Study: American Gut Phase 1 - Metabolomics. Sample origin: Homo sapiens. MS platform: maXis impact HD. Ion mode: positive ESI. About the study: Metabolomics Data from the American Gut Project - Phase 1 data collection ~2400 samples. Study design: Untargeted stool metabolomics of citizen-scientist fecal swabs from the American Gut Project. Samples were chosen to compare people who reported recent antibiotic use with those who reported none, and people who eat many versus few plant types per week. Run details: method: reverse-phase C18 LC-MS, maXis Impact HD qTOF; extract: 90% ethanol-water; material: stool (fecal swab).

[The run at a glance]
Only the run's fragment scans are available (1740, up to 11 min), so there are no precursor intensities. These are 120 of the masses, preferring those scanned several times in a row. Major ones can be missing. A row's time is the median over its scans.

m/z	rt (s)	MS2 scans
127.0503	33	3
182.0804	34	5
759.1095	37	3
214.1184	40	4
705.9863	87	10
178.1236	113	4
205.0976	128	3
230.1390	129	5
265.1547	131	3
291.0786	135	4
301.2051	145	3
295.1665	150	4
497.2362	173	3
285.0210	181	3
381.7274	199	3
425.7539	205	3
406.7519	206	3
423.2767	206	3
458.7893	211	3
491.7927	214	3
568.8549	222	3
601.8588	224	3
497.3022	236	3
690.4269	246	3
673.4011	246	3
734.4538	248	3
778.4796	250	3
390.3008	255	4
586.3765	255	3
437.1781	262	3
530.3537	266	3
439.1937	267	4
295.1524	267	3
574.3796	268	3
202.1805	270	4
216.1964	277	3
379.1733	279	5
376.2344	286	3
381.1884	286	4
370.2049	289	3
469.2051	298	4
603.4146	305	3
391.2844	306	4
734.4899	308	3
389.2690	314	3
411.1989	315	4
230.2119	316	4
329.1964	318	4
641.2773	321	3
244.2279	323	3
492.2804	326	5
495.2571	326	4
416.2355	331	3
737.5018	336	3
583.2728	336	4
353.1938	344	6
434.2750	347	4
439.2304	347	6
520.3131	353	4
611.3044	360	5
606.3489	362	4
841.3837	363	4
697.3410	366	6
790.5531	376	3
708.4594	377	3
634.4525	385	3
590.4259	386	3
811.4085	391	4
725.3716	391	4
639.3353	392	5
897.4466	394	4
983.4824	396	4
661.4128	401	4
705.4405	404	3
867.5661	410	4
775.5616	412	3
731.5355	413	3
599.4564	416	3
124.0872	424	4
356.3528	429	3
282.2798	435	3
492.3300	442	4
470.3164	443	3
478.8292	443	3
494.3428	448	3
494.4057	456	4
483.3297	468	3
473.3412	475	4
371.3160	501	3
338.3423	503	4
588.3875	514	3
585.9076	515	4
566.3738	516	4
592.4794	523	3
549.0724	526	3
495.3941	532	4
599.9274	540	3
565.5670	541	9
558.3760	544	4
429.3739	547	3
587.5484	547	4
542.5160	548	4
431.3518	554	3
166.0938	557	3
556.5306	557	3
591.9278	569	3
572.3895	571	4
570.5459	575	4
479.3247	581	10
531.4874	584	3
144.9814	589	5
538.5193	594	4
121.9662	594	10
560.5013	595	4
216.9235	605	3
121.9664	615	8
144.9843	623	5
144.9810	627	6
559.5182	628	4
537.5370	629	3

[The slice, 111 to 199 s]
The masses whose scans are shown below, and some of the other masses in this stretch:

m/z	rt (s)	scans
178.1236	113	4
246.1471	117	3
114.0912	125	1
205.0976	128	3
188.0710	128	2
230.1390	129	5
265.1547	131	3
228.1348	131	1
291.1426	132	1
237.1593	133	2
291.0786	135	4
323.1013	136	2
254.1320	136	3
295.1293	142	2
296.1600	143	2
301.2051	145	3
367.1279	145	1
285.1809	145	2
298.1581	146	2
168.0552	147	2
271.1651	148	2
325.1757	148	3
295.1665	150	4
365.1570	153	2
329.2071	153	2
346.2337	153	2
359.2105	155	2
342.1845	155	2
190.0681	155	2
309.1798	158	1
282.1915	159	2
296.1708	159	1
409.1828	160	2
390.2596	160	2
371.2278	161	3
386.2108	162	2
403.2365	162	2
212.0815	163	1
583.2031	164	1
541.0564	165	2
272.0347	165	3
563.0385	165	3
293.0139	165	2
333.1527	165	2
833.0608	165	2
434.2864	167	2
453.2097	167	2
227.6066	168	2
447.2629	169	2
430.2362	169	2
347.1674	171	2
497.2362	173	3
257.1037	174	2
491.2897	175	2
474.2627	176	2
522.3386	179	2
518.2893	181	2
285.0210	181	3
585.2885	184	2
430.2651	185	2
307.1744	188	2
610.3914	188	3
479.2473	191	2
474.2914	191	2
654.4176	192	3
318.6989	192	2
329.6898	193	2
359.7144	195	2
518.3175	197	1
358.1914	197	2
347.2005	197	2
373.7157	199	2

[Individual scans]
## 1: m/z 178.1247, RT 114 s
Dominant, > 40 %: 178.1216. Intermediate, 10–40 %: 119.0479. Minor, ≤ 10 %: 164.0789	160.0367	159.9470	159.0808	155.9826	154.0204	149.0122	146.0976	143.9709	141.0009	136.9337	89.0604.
Losses from the precursor: CH4O to 146.0976.

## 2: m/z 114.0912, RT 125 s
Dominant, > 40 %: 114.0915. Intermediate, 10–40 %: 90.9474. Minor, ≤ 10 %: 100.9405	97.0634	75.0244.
Composition C6H12NO+; not identified further.

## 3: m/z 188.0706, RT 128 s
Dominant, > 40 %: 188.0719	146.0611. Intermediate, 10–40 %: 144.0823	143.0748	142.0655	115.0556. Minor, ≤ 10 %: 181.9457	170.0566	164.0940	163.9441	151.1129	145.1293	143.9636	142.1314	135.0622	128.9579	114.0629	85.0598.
Losses from the precursor: CH2O2 to 142.0655. Small ions: 142.0655 C10H8N+.

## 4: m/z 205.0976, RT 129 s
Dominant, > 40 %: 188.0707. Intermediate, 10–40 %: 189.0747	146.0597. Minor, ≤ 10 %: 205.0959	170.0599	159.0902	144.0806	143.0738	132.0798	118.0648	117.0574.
Tryptophan, C11H12N2O2, [M+H]+, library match (level 2). SMILES C(c1c[nH]c2ccccc12)C(N)C(=O)O Could also be O=C(O)CNCc1c[nH]c2ccccc12.
Fragment ions:
  m/z 205.0959 C11H13N2O2+ (precursor)
  m/z 188.0707 C11H10NO2+
  m/z 170.0599 C11H8NO+
  m/z 146.0597 C9H8NO+
  m/z 144.0806 C10H10N+
  m/z 132.0798 C9H10N+
  m/z 118.0648 C8H8N+

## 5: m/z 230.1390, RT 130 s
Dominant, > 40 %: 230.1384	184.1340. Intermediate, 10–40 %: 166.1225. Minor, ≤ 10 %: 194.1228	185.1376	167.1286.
Composition C11H20NO4+; not identified further. A better scan would help confirm this.

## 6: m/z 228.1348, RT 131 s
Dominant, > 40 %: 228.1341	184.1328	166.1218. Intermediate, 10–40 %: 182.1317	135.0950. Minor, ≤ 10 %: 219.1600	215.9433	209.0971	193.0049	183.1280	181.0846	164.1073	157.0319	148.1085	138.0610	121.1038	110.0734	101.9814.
Candidate ion formulas, none certain: C10H18N3O3+ 0.35. Small ions: 164.1073 C10H14NO+.

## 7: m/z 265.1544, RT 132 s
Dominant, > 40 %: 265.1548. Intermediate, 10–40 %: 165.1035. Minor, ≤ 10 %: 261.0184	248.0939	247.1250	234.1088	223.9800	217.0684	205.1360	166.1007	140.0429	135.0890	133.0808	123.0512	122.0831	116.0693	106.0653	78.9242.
Best ion formula, uncertain: C14H21N2O3+.

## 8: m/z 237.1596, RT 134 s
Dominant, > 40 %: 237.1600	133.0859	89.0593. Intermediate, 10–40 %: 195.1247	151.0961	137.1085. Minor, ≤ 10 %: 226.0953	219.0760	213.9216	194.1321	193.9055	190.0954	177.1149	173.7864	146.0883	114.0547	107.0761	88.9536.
Best ion formula, uncertain: C13H21N2O2+.
Fragment ions:
  m/z 237.1600 C13H21N2O2+ (precursor)
  m/z 195.1247 C11H17NO2+•

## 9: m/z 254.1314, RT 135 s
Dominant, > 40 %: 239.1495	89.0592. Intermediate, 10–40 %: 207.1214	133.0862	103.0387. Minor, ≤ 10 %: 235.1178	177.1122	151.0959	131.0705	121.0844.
Not annotated.

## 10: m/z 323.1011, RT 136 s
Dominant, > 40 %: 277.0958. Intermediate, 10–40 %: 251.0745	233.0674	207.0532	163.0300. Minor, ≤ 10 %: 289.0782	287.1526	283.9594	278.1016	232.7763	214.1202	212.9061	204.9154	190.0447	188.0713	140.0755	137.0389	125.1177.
Reads as metal adduct ion.

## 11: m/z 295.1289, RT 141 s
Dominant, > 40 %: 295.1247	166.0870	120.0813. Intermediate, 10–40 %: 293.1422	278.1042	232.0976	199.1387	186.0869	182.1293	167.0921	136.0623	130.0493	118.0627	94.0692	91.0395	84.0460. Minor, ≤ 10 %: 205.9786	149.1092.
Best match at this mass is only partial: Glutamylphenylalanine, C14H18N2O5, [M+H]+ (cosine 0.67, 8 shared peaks). Candidate ion formulas, none certain: C14H19N2O5+ 0.86. If right, neutral C14H18N2O5, [M+H]+. Assuming C14H19N2O5+: fragments: 232.0976 C13H14NO3+, 166.0870 C9H12NO2+, 130.0493 C5H8NO3+, 120.0813 C8H10N+, 91.0395 C3H7O3+. Losses from the precursor: C5H7NO3 to 166.0870.

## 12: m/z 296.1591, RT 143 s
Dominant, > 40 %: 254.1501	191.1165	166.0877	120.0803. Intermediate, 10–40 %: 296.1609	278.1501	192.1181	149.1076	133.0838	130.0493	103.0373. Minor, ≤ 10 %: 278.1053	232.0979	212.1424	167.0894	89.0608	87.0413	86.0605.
Candidate ion formulas, none certain: C14H22N3O4+ 0.58. If right, neutral C14H21N3O4, [M+H]+. Assuming C14H22N3O4+: assigned product ions: 278.1501 C14H20N3O3+, 254.1501 C12H20N3O3+, 191.1165 C11H15N2O+, 149.1076 C9H13N2+, 130.0493 C5H8NO3+, 120.0803 C8H10N+, 86.0605 C4H8NO+.

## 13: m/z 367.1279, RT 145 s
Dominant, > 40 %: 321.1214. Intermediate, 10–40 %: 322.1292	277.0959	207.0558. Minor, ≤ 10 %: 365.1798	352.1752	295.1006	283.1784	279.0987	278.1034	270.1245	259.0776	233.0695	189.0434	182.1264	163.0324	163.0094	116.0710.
Best ion formula, uncertain: C20H19N2O5+. A better scan would help confirm this.
Fragment ions:
  m/z 322.1292 C19H18N2O3+•
  m/z 321.1214 C19H17N2O3+
  m/z 277.0959 C17H13N2O2+
  m/z 233.0695 C15H9N2O+
  m/z 207.0558 C13H7N2O+

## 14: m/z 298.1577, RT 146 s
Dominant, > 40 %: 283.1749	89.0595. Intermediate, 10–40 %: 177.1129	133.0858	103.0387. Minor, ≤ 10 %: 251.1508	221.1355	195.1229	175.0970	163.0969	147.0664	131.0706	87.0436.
Small ions: 89.0595 C4H9O2+, 87.0436 C4H7O2+.

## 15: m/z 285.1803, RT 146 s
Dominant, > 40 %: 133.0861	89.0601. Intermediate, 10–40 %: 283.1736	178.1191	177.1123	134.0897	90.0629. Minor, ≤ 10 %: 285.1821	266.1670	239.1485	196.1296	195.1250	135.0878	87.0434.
Best ion formula, uncertain: C14H25N2O4+. This ion alone may not settle the call.
Fragment ions:
  m/z 285.1821 C14H25N2O4+ (precursor)
  m/z 87.0434 C4H7O2+

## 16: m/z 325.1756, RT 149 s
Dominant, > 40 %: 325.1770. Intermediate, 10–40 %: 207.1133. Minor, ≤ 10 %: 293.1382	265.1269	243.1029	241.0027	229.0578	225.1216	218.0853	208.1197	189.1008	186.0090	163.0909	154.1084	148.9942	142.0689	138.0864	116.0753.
Best ion formula, uncertain: C16H25N2O5+.
Fragment ions:
  m/z 325.1770 C16H25N2O5+ (precursor)
  m/z 225.1216 C11H17N2O3+
  m/z 207.1133 C11H15N2O2+
  m/z 189.1008 C11H13N2O+

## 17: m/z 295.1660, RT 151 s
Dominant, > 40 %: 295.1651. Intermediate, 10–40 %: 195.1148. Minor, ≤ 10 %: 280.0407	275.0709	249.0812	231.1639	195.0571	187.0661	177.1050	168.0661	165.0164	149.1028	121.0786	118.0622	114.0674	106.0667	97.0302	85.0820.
Best ion formula, uncertain: C15H23N2O4+. A better scan would help confirm this.

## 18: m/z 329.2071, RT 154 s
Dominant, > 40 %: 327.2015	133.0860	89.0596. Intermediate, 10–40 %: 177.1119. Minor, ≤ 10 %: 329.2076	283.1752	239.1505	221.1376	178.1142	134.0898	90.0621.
Small ions: 89.0596 C4H9O2+.

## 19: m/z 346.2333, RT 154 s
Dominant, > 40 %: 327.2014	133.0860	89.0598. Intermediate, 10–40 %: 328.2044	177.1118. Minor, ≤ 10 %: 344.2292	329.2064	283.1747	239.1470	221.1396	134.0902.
Small ions: 89.0598 C4H9O2+.

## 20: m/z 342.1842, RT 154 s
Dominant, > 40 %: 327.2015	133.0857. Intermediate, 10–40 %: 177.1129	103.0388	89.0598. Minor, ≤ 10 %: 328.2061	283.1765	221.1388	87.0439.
Likely magnesium adduct ion: MgC18H28N3S+.

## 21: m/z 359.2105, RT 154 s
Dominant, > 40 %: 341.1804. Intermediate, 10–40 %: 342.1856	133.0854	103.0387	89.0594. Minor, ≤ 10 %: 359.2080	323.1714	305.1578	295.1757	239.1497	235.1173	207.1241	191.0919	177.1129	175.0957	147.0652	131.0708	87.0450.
Likely magnesium adduct ion: MgC17H35O4S+.

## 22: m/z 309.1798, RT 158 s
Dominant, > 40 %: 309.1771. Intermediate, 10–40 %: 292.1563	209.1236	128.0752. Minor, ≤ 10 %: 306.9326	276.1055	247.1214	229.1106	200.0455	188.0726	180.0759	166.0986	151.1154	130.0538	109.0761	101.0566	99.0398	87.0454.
Small ions: 109.0761 C6H9N2+.

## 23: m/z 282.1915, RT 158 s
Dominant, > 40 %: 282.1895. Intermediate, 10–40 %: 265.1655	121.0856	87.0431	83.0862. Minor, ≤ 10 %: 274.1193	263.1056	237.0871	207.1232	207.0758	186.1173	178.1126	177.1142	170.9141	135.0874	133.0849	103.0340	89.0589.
Best ion formula, uncertain: C12H28NO6+. A better scan would help confirm this.

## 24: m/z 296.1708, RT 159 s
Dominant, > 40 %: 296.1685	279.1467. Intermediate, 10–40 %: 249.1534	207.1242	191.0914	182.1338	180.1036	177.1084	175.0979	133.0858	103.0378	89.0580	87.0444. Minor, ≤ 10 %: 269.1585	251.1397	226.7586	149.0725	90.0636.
Best ion formula, uncertain: C12H26NO7+. A better scan would help confirm this.

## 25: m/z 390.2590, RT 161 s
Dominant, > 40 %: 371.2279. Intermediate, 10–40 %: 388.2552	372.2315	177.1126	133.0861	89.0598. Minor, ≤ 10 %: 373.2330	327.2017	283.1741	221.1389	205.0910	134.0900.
Small ions: 89.0598 C4H9O2+.

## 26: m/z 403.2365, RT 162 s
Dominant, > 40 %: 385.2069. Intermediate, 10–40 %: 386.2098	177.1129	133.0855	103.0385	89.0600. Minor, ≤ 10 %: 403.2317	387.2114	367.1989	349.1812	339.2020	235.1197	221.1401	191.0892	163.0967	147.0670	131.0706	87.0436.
Likely magnesium adduct ion: MgC14H36N4O6Na+.

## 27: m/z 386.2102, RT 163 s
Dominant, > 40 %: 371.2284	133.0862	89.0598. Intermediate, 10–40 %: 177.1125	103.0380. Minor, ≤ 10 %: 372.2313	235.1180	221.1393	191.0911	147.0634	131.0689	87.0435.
Likely magnesium adduct ion: MgC13H34N2O9+. A better scan would help confirm this.

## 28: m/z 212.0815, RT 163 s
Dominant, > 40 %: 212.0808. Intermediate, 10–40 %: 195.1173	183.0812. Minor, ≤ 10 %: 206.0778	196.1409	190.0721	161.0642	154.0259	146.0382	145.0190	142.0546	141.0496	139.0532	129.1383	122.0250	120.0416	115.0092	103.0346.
Best ion formula, uncertain: C12H10N3O+. A better scan would help confirm this.

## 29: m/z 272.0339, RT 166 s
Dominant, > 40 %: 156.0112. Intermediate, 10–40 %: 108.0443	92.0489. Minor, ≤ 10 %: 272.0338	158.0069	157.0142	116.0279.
[M+H]+ of C9H10N4O2S2; best candidate, uncertain: sulfamethizole, Cc1nnc(NS(=O)(=O)c2ccc(N)cc2)s1. The selected precursor is its M+1 isotope peak.

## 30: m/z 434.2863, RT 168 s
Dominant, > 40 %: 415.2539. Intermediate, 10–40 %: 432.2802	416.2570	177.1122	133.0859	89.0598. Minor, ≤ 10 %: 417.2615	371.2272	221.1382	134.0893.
Small ions: 89.0598 C4H9O2+.

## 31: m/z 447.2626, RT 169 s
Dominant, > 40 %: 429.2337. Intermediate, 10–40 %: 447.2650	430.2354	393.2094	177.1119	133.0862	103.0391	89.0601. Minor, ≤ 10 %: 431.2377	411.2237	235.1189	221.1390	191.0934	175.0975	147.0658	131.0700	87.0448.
Small ions: 103.0391 C4H7O3+, 89.0601 C4H9O2+, 87.0448 C4H7O2+.

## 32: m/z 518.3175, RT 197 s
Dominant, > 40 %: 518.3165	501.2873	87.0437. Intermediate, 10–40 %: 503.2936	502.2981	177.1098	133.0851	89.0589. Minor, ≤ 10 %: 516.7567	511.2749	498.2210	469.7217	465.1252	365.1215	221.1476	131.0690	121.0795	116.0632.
C22H48NO12+; most likely C22H44O12 as [M+NH4]+. No structure assigned.
Fragment ions:
  m/z 518.3165 C22H48NO12+ (precursor)
  m/z 501.2873 C22H45O12+
  m/z 89.0589 C4H9O2+
  m/z 87.0437 C4H7O2+
Possible structures for C22H44O12 [M+NH4]+ (probability):
  0.11 CC(=O)OCCOCCOCCOCCOCCOCCOCCOCCOCCOCCO (in silico)
  0.08 COC(=O)CCOCCOCCOCCOCCOCCOCCOCCOCCOCCO
  0.81 not listed

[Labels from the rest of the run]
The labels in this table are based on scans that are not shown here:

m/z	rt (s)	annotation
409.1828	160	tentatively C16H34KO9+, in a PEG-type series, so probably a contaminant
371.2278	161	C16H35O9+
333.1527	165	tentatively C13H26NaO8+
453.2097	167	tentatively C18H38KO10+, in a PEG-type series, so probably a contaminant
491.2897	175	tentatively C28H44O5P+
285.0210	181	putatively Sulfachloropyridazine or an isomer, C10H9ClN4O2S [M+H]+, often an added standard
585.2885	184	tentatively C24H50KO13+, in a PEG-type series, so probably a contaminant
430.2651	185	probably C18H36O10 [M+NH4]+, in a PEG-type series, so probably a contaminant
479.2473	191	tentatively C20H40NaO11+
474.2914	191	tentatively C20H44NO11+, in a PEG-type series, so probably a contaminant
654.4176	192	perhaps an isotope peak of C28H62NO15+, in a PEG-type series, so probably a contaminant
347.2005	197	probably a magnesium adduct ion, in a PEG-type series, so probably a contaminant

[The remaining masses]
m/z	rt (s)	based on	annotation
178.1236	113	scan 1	unlabelled
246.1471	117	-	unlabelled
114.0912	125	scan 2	probably C6H12NO+
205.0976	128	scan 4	putatively Tryptophan or an isomer, C11H12N2O2 [M+H]+
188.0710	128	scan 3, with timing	probably [M+H-NH3]+ of the molecule that gives 205.0976 (putatively Tryptophan or an isomer)
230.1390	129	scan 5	probably C11H20NO4+
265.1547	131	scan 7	tentatively C14H21N2O3+
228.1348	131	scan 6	unlabelled
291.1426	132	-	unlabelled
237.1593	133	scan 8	tentatively C13H21N2O2+
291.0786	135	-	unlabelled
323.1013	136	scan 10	probably a metal adduct ion
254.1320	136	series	probably a PEG-type polymer or detergent, one of a series 44.026 Da apart in neutral mass
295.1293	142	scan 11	unlabelled
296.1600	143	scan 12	unlabelled
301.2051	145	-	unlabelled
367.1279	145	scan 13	tentatively C20H19N2O5+
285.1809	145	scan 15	tentatively C14H25N2O4+
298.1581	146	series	probably a PEG-type polymer or detergent, one of a series 44.026 Da apart in neutral mass
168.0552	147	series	probably a PEG-type polymer or detergent, one of a series 44.026 Da apart in neutral mass
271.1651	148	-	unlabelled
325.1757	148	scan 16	tentatively C16H25N2O5+
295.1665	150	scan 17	tentatively C15H23N2O4+
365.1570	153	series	probably a PEG-type polymer or detergent, one of a series 44.026 Da apart in neutral mass
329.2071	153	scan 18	unlabelled
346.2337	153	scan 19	unlabelled
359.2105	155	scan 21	probably a magnesium adduct ion
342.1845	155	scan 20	probably a magnesium adduct ion, in a PEG-type series, so probably a contaminant
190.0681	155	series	probably a PEG-type polymer or detergent, one of a series 44.026 Da apart in neutral mass
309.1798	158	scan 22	unlabelled
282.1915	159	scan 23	tentatively C12H28NO6+
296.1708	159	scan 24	tentatively C12H26NO7+
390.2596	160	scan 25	unlabelled
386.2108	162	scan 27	probably a magnesium adduct ion, in a PEG-type series, so probably a contaminant
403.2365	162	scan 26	probably a magnesium adduct ion
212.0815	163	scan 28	tentatively C12H10N3O+
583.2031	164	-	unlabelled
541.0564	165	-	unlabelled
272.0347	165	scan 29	perhaps an isotope peak of C9H11N4O2S2+
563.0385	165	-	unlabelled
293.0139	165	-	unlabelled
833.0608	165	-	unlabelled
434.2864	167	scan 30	unlabelled
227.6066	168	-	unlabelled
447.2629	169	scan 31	unlabelled
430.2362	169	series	probably a PEG-type polymer or detergent, one of a series 44.026 Da apart in neutral mass
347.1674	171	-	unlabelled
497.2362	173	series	probably a PEG-type polymer or detergent, one of a series 44.026 Da apart in neutral mass
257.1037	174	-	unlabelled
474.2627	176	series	probably a PEG-type polymer or detergent, one of a series 44.026 Da apart in neutral mass
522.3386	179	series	probably a PEG-type polymer or detergent, one of a series 44.026 Da apart in neutral mass
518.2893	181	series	probably a PEG-type polymer or detergent, one of a series 44.026 Da apart in neutral mass
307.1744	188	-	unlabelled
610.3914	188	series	probably a PEG-type polymer or detergent, one of a series 44.026 Da apart in neutral mass
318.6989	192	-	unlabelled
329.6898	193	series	probably a PEG-type polymer or detergent, one of a series 44.026 Da apart in neutral mass
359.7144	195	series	probably a PEG-type polymer or detergent, one of a series 44.026 Da apart in neutral mass
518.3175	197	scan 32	probably C22H44O12 [M+NH4]+, in a PEG-type series, so probably a contaminant
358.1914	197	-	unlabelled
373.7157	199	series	probably a PEG-type polymer or detergent, one of a series 44.026 Da apart in neutral mass

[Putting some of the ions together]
- At 128 s, 2 masses probably come from one molecule, putatively Tryptophan or an isomer (C11H12N2O2): 205.0976 [M+H]+ and 188.0710 [M+H-NH3]+.